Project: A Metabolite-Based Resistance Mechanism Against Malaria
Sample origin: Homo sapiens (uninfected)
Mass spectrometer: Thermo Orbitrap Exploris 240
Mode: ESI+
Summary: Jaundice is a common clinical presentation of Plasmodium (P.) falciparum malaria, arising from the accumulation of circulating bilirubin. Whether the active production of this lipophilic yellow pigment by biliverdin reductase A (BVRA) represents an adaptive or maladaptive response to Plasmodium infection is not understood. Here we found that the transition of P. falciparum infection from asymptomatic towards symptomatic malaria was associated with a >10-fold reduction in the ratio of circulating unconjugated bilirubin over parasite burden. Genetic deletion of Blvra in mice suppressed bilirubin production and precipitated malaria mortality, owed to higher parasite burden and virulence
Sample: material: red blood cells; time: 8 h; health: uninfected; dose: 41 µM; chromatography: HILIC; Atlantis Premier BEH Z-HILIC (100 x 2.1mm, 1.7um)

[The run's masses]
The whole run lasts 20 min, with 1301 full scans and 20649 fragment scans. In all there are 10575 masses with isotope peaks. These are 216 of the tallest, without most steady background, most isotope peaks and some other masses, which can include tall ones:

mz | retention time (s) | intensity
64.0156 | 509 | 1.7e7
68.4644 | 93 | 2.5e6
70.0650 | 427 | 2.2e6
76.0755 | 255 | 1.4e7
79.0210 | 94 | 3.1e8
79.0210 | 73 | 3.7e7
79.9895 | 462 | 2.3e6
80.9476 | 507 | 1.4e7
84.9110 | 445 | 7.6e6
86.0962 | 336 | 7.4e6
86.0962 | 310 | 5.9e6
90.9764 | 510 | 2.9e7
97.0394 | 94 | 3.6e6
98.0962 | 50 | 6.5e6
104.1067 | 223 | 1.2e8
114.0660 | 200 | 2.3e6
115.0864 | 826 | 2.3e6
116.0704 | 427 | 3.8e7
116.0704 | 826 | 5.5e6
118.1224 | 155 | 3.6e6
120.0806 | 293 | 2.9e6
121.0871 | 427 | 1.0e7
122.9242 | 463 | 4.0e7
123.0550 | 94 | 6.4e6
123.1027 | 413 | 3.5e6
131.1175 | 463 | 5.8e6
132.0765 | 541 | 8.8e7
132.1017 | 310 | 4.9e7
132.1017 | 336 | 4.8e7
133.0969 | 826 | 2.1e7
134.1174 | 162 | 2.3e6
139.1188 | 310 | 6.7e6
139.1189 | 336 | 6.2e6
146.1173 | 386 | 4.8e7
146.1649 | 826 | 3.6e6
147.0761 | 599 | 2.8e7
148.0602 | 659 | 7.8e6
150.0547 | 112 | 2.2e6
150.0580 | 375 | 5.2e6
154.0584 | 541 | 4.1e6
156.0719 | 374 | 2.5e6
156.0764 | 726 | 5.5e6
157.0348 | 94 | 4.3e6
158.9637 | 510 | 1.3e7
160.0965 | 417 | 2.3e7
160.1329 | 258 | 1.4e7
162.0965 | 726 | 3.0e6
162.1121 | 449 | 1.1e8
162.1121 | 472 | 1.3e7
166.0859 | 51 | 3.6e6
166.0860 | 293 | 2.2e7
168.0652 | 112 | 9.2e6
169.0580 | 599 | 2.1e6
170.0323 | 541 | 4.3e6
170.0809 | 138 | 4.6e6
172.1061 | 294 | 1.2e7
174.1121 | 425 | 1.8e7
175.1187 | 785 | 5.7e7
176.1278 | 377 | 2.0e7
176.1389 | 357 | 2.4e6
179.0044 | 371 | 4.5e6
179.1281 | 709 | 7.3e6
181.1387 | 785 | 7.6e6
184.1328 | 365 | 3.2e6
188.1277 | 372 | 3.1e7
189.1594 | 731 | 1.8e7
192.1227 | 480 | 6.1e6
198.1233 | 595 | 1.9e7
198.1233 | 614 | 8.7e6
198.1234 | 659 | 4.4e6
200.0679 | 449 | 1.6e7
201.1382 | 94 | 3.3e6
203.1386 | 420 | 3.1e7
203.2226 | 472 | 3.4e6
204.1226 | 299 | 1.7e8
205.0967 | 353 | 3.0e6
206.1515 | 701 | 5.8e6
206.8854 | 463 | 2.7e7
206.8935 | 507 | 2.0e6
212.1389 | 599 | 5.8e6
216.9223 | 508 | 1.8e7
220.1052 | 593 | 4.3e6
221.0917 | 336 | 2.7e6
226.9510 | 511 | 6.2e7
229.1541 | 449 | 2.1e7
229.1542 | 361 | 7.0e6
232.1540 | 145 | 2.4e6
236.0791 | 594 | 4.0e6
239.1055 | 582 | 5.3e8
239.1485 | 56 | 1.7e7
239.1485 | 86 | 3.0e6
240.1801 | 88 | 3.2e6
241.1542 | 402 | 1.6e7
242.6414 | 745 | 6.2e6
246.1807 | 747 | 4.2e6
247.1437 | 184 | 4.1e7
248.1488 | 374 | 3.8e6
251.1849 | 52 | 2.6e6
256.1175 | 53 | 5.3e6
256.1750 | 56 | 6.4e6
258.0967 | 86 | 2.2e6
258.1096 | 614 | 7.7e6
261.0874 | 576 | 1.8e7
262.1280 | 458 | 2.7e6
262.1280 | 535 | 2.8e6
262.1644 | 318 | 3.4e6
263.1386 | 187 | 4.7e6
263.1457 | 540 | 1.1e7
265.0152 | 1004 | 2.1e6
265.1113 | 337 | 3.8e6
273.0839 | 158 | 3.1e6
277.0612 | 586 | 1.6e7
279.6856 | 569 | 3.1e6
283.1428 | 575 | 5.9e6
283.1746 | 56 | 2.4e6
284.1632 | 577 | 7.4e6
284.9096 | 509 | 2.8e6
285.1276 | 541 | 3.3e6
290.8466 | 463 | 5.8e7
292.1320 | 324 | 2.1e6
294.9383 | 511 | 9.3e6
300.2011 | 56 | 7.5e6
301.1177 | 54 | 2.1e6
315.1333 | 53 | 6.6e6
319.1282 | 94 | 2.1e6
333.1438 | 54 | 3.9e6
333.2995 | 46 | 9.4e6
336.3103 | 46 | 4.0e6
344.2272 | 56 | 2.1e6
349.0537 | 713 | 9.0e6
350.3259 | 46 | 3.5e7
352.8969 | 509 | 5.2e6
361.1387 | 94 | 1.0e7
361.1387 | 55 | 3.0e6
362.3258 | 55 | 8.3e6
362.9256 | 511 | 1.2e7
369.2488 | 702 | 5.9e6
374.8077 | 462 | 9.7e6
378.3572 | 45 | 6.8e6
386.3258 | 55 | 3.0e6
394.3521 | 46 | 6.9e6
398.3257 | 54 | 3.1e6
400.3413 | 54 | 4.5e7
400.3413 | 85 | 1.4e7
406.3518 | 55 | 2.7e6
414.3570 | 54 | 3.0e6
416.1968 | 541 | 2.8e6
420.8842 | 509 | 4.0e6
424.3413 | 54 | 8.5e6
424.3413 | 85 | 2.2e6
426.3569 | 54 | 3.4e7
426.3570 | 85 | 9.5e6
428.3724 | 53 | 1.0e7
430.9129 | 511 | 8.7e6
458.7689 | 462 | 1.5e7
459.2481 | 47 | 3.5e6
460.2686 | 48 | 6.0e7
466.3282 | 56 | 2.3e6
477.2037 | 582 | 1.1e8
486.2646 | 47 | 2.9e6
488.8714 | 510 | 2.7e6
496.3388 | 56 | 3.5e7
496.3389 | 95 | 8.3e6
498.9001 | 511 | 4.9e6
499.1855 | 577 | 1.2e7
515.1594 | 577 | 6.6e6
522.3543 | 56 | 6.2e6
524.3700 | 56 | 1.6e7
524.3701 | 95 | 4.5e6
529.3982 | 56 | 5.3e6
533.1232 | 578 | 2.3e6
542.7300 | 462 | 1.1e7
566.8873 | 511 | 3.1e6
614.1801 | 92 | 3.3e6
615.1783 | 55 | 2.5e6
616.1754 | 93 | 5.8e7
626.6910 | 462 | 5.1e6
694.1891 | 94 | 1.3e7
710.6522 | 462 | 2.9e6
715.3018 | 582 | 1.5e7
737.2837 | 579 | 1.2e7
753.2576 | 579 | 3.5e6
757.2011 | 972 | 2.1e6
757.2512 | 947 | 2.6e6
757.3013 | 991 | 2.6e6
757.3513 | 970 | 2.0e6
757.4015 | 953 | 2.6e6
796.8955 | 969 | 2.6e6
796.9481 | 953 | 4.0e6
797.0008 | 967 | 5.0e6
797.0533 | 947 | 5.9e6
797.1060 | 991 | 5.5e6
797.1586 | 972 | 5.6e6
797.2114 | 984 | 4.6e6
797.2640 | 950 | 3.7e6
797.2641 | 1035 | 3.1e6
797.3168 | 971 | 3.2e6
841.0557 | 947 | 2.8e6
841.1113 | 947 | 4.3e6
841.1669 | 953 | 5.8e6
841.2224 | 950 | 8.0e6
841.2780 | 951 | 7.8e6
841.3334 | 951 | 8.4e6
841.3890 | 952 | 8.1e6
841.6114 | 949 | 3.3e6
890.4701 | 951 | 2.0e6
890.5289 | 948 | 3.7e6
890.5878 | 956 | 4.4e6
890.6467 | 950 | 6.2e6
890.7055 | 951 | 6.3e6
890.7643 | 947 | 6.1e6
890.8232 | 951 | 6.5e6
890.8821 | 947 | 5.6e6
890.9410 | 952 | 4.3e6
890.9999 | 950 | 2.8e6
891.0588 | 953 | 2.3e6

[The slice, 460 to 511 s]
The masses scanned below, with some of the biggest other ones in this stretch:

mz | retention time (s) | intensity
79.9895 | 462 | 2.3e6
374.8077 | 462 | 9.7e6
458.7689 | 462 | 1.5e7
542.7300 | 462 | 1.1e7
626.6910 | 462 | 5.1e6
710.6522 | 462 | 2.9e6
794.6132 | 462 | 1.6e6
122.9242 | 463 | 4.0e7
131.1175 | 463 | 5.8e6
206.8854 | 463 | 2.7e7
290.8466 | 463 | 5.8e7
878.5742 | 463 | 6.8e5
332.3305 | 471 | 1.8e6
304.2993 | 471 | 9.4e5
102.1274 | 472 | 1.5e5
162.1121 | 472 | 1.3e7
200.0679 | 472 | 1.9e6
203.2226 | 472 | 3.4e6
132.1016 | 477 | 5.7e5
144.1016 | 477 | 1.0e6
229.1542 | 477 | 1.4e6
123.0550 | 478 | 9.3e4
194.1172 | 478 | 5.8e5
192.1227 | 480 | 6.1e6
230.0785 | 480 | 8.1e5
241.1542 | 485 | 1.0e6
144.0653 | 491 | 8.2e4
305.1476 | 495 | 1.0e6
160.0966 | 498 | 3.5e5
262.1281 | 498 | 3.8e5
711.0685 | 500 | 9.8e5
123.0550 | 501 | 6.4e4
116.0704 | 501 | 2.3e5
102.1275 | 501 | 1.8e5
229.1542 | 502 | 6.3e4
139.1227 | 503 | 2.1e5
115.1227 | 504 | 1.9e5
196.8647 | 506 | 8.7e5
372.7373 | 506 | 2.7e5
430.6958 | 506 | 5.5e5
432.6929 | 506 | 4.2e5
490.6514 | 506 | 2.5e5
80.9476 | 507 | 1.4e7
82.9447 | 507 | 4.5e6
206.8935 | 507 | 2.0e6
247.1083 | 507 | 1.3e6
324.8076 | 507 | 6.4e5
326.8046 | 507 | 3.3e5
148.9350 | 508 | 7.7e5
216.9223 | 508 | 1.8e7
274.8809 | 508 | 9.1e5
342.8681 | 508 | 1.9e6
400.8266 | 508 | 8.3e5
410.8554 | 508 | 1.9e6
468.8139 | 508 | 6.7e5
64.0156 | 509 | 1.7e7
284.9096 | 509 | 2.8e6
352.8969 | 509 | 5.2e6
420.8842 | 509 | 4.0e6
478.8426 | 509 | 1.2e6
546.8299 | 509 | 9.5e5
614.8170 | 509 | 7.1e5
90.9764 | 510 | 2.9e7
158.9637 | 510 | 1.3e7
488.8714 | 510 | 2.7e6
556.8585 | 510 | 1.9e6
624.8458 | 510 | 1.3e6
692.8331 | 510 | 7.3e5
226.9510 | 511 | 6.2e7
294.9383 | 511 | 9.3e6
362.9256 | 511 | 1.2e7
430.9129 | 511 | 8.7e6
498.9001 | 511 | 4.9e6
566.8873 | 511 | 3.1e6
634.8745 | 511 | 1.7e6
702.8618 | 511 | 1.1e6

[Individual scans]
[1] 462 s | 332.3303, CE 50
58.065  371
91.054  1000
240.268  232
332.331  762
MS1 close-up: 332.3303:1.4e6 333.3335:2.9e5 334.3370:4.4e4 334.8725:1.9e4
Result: Benzyl-dimethyl-tetradecylammonium, CCCCCCCCCCCCCC[N+](C)(C)Cc1ccccc1 or a close isomer (C23H42N, [M]+). Class: Benzene and substituted derivatives.
Peak formulas, by exact mass:
  332.331 precursor
  240.268 C16H34N+
  91.054 C7H7+
  58.065 C3H8N+

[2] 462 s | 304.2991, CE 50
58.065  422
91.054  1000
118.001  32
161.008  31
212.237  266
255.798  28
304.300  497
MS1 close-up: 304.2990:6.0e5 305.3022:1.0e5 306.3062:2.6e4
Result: Benzododecinium, CCCCCCCCCCCC[N+](C)(C)Cc1ccccc1 or a close isomer (C21H38N, [M]+). Class: Benzene and substituted derivatives.
Peak formulas, by exact mass:
  304.300 precursor
  212.237 C14H30N+
  91.054 C7H7+
  58.065 C3H8N+

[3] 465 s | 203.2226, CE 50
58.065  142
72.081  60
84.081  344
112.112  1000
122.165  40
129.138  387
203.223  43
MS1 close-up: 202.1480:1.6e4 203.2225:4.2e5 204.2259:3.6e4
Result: [M+H]+ of Spermine (C10H26N4); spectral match. NCCCNCCCCNCCCN. Belongs to Organic nitrogen compounds / Organonitrogen compounds.
Peak formulas, by exact mass:
  203.223 precursor
  129.138 C7H17N2+ (piece *CCCCNCCCN)
  84.081 C5H10N+
  72.081 C4H10N+
  58.065 C3H8N+

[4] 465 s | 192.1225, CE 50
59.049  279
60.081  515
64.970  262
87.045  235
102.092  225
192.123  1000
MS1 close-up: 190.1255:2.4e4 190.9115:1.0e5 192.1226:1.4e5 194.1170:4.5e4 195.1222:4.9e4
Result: The ion is C8H18NO4+.
Peak formulas, by exact mass:
  192.123 precursor
  102.092 C5H12NO+
  87.045 C4H7O2+
  60.081 C3H10N+
  59.049 C3H7O+

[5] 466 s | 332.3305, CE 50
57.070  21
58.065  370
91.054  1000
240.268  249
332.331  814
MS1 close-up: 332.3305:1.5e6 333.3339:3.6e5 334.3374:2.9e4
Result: The ion is C23H42N+. Class: Benzene and substituted derivatives.
Peak formulas, by exact mass:
  332.331 precursor
  240.268 C16H34N+
  91.054 C7H7+
  58.065 C3H8N+

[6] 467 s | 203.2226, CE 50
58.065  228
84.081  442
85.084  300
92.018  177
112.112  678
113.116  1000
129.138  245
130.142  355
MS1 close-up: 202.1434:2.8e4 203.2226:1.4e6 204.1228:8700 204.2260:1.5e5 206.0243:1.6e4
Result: The ion is C10H27N4+. Some main peaks are unassigned, so the spectrum may be mixed.

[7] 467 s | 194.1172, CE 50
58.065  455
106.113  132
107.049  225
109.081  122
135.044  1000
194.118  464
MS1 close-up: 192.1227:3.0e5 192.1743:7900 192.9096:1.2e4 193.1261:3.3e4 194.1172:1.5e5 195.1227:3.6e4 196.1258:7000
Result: Tentatively (4-carboxyphenyl)methyl-trimethylazanium, C[N+](C)(C)Cc1ccc(C(=O)O)cc1 (C11H16NO2, [M]+).
Ranked candidates for C11H16NO2 [M]+:
  (4-carboxyphenyl)methyl-trimethylazanium, C[N+](C)(C)Cc1ccc(C(=O)O)cc1 0.57
  (3-carboxyphenyl)methyl-trimethylazanium, C[N+](C)(C)Cc1cccc(C(=O)O)c1 0.06
  something else 0.37
Peak formulas, by exact mass:
  194.118 precursor
  135.044 C8H7O2+
  107.049 C7H7O+
  58.065 C3H8N+

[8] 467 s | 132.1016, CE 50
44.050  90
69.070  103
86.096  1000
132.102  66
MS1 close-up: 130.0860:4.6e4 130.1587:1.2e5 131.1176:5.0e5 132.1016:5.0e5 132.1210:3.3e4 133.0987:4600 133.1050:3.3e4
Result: Likely Leucine, CC(C)CC(N)C(=O)O or a close isomer (C6H13NO2, [M+H]+). Class: Carboxylic acids and derivatives.
Peak formulas, by exact mass:
  132.102 precursor
  86.096 C5H12N+
  69.070 C5H9+
  44.050 C2H6N+

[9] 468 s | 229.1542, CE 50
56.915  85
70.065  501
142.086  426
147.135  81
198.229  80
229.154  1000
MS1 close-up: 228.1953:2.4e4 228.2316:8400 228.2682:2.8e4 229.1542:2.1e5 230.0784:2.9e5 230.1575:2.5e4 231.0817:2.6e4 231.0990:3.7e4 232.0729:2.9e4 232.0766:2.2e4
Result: Ion C11H21N2O3+, likely [M+H]+ of C11H20N2O3; structure open. Class: Carboxylic acids and derivatives.
Peak formulas, by exact mass:
  229.154 precursor
  142.086 C7H12NO2+
  70.065 C4H8N+

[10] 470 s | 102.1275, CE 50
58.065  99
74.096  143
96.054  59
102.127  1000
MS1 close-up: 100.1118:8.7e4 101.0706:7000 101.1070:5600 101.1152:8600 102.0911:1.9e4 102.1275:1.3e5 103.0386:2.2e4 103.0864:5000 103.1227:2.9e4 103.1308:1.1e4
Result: Ion C6H16N+, likely [M+H]+ of C6H15N; structure open. Class: Organonitrogen compounds.
Ranked candidates for C6H15N [M+H]+:
  Triethylamine, CCN(CC)CC 0.41
  hexylamine, CCCCCCN 0.19
  1,3-Dimethylbutylamine, CC(C)CC(C)N 0.03
  something else 0.37
Peak formulas, by exact mass:
  102.127 precursor
  74.096 C4H12N+
  58.065 C3H8N+

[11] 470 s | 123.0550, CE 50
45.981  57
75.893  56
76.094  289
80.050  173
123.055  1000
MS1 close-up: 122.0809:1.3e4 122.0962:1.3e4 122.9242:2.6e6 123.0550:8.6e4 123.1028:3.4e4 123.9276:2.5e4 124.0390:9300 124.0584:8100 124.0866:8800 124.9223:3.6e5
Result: Ion formula probably C6H7N2O+. The spectrum may be mixed.

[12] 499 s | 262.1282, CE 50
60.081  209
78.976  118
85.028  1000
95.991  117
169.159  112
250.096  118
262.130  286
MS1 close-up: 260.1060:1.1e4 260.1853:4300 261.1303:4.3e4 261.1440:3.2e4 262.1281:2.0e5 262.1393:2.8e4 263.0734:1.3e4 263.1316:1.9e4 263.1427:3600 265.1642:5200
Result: CAR 4:1;O2, C11H19NO6, [M+H]+; acylcarnitine by its class-specific fragments. The places of the oxygens and of any double bond are not determined.
Peak formulas, by exact mass:
  262.130 precursor
  85.028 C4H5O2+
  60.081 C3H10N+

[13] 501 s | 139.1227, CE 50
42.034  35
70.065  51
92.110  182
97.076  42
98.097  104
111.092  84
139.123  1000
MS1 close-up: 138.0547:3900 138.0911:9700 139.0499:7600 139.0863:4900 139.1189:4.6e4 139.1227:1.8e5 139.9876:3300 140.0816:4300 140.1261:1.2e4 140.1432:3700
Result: The ion is C8H15N2+.
Peak formulas, by exact mass:
  139.123 precursor
  111.092 C6H11N2+
  98.097 C6H12N+
  97.076 C5H9N2+
  70.065 C4H8N+
  42.034 C2H4N+

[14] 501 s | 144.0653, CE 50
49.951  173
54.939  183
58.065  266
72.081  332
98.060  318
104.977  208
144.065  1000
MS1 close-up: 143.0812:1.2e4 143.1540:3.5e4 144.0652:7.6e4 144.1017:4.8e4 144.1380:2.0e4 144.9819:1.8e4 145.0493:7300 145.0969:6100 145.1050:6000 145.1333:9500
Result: Ion C6H10NO3+, likely [M+H]+ of C6H9NO3; structure open. Class: Azolidines. The spectrum may be mixed.
Ranked candidates for C6H9NO3 [M+H]+:
  Trimethadione, CN1C(=O)OC(C)(C)C1=O 0.49
  4-ethyl-1,3-oxazinane-2,5-dione, CCC1NC(=O)OCC1=O 0.03
  something else 0.48
Peak formulas, by exact mass:
  144.065 precursor
  98.060 C5H8NO+
  72.081 C4H10N+
  58.065 C3H8N+

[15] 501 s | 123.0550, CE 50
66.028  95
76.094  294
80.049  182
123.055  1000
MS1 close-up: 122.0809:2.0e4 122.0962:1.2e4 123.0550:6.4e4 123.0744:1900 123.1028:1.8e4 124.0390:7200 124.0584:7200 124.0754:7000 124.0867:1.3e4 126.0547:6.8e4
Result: Ion formula probably C6H7N2O+.

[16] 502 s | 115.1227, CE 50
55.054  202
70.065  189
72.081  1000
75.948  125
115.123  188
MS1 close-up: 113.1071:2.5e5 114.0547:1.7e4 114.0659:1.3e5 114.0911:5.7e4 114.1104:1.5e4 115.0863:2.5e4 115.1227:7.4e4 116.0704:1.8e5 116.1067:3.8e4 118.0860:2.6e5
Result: Ion C6H15N2+, likely [M+H]+ of C6H14N2; structure open.
Ranked candidates for C6H14N2 [M+H]+:
  2,4,5-trimethylimidazolidine, CC1NC(C)C(C)N1 0.05
  2-methyl-1,3-diazepane, CC1NCCCCN1 0.04
  N'-ethenylbutane-1,4-diamine, C=CNCCCCN 0.04
  2-(aziridin-1-yl)-2-methylpropan-1-amine, CC(C)(CN)N1CC1 0.03
  something else 0.84
Peak formulas, by exact mass:
  115.123 precursor
  72.081 C4H10N+
  70.065 C4H8N+
  55.054 C4H7+

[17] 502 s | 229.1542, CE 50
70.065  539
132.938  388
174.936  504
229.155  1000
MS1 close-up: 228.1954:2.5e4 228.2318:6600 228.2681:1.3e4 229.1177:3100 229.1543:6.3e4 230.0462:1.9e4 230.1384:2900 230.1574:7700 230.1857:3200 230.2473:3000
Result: Ion formula probably C11H21N2O3+.

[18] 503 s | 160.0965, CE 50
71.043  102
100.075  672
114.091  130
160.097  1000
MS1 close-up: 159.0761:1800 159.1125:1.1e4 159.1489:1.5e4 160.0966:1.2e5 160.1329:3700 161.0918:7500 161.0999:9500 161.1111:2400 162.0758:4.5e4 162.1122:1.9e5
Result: Ion C7H14NO3+, likely [M+H]+ of C7H13NO3; structure open.
Ranked candidates for C7H13NO3 [M+H]+:
  C2:0 N-Acyl 5-aminovaleric acid, CC(=O)NCCCCC(=O)O 0.34
  something else 0.66
Peak formulas, by exact mass:
  160.097 precursor
  114.091 C6H12NO+
  100.075 C5H10NO+

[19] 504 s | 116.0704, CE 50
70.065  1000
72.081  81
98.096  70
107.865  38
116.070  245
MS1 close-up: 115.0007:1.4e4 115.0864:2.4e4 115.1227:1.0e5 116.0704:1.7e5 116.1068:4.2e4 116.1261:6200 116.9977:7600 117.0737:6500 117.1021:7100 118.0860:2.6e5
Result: Ion C5H10NO2+, likely [M+H]+ of C5H9NO2; structure open.
Ranked candidates for C5H9NO2 [M+H]+:
  Proline, O=C(O)C1CCCN1 0.37
  Allylglycine, C=CCC(N)C(=O)O 0.04
  something else 0.59
Peak formulas, by exact mass:
  116.070 precursor
  72.081 C4H10N+
  70.065 C4H8N+

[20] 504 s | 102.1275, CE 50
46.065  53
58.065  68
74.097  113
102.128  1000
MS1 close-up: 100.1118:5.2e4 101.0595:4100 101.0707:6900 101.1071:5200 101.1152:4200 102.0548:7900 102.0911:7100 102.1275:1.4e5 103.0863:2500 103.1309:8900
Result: Likely Triethylamine, CCN(CC)CC (C6H15N, [M+H]+). Class: Organonitrogen compounds.
Ranked candidates for C6H15N [M+H]+:
  Triethylamine, CCN(CC)CC 0.71
  something else 0.29
Peak formulas, by exact mass:
  102.128 precursor
  74.097 C4H12N+
  58.065 C3H8N+
  46.065 C2H8N+

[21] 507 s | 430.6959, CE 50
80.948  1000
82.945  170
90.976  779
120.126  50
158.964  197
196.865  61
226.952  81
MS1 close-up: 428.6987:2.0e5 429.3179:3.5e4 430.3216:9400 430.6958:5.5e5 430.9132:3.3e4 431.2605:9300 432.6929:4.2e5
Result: Likely inorganic or metal-containing ion.

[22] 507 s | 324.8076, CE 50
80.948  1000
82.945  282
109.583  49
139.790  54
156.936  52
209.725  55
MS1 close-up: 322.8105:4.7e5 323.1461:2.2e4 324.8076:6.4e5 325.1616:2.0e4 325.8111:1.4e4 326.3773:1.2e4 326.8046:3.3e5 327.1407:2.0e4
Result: Likely inorganic or metal-containing ion. A better scan would help confirm this.

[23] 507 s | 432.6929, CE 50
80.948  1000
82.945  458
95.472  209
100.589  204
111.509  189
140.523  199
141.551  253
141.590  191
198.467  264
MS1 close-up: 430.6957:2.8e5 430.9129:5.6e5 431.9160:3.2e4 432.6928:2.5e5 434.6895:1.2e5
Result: Likely inorganic or metal-containing ion. A better scan would help confirm this.

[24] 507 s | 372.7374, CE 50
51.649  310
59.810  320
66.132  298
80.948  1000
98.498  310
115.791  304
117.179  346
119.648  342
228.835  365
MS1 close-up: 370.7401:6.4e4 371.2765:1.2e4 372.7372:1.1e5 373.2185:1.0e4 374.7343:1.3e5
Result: Likely inorganic or metal-containing ion. A better scan would help confirm this.

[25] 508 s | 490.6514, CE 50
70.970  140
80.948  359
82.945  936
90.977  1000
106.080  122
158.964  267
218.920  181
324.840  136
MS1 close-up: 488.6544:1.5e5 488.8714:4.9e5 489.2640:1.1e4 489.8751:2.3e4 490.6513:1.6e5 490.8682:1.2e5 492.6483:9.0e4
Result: Likely inorganic or metal-containing ion.

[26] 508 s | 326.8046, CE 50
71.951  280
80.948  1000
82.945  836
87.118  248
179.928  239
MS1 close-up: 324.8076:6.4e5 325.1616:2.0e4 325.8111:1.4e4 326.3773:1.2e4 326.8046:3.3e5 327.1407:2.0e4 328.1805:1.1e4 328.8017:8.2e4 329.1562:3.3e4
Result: Likely inorganic or metal-containing ion.

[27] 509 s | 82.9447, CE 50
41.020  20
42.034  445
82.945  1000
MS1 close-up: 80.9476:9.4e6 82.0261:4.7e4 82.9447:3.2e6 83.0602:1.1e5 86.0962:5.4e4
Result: Ion formula probably CHCl2+. Possibly formed in the source.

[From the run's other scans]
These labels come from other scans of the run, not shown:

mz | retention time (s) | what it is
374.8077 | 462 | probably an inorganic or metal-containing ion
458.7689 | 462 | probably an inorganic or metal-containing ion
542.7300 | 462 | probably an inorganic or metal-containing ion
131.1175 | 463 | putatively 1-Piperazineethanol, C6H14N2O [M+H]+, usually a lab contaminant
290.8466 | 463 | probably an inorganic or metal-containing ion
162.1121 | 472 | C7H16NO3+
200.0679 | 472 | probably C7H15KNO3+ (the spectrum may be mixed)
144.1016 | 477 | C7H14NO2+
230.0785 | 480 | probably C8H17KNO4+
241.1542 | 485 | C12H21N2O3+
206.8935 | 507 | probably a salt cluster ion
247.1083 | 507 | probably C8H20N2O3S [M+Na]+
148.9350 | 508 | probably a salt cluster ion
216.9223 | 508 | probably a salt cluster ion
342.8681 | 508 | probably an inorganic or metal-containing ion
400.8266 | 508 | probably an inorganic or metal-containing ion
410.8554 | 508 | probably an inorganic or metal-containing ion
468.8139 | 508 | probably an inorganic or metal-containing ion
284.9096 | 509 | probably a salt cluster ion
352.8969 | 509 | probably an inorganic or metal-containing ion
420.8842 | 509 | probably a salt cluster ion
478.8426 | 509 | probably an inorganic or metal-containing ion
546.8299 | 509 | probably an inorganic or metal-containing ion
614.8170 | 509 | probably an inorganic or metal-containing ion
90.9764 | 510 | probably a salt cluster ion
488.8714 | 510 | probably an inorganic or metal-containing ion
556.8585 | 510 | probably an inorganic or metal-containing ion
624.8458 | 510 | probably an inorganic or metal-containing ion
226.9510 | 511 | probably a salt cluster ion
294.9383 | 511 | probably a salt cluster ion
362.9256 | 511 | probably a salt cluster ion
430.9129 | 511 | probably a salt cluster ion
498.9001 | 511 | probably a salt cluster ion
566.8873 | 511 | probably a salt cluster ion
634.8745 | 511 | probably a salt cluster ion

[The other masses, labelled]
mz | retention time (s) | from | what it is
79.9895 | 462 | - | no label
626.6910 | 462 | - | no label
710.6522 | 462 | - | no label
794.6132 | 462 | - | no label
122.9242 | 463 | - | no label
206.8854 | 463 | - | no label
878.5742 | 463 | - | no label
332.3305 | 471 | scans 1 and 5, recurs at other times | Benzyl-dimethyl-tetradecylammonium or an isomer, C23H42N [M]+, usually a lab contaminant (perhaps background, or a peak's tail)
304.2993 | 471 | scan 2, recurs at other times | Benzododecinium or an isomer, C21H38N [M]+, usually a lab contaminant (perhaps background, or a peak's tail)
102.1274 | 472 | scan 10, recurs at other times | probably C6H15N [M+H]+ (perhaps background, or a peak's tail)
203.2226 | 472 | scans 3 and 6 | putatively Spermine, C10H26N4 [M+H]+
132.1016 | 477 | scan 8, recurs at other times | likely Leucine or an isomer, C6H13NO2 [M+H]+ (perhaps background, or a peak's tail)
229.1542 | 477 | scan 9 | probably C11H20N2O3 [M+H]+
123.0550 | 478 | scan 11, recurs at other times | tentatively C6H7N2O+ (the spectrum may be mixed) (perhaps background, or a peak's tail)
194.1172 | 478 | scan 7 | tentatively (4-carboxyphenyl)methyl-trimethylazanium, C11H16NO2 [M]+, usually a lab contaminant
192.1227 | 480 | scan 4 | C8H18NO4+
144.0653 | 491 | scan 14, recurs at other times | probably C6H9NO3 [M+H]+ (the spectrum may be mixed) (perhaps background, or a peak's tail)
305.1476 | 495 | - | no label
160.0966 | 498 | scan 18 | probably C7H13NO3 [M+H]+
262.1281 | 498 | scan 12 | CAR 4:1;O2, C11H19NO6 [M+H]+
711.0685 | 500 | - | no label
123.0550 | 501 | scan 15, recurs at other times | tentatively C6H7N2O+ (perhaps background, or a peak's tail)
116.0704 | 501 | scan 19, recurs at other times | probably C5H9NO2 [M+H]+ (perhaps background, or a peak's tail)
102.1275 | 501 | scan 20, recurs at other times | likely Triethylamine, C6H15N [M+H]+, usually a lab contaminant (perhaps background, or a peak's tail)
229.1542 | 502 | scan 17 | tentatively C11H21N2O3+
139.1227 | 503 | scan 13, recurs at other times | C8H15N2+ (perhaps background, or a peak's tail)
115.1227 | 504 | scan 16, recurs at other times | probably C6H14N2 [M+H]+ (perhaps background, or a peak's tail)
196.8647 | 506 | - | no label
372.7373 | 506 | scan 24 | probably an inorganic or metal-containing ion
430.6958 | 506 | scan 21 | probably an inorganic or metal-containing ion
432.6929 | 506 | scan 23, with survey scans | probably an isotope peak of 430.6958
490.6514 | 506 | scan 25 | probably an inorganic or metal-containing ion
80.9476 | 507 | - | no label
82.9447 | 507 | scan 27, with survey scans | probably an isotope peak of 80.9476, and not the ion that its scan alone suggests
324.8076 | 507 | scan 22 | probably an inorganic or metal-containing ion
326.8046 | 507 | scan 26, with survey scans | probably an isotope peak of 324.8076
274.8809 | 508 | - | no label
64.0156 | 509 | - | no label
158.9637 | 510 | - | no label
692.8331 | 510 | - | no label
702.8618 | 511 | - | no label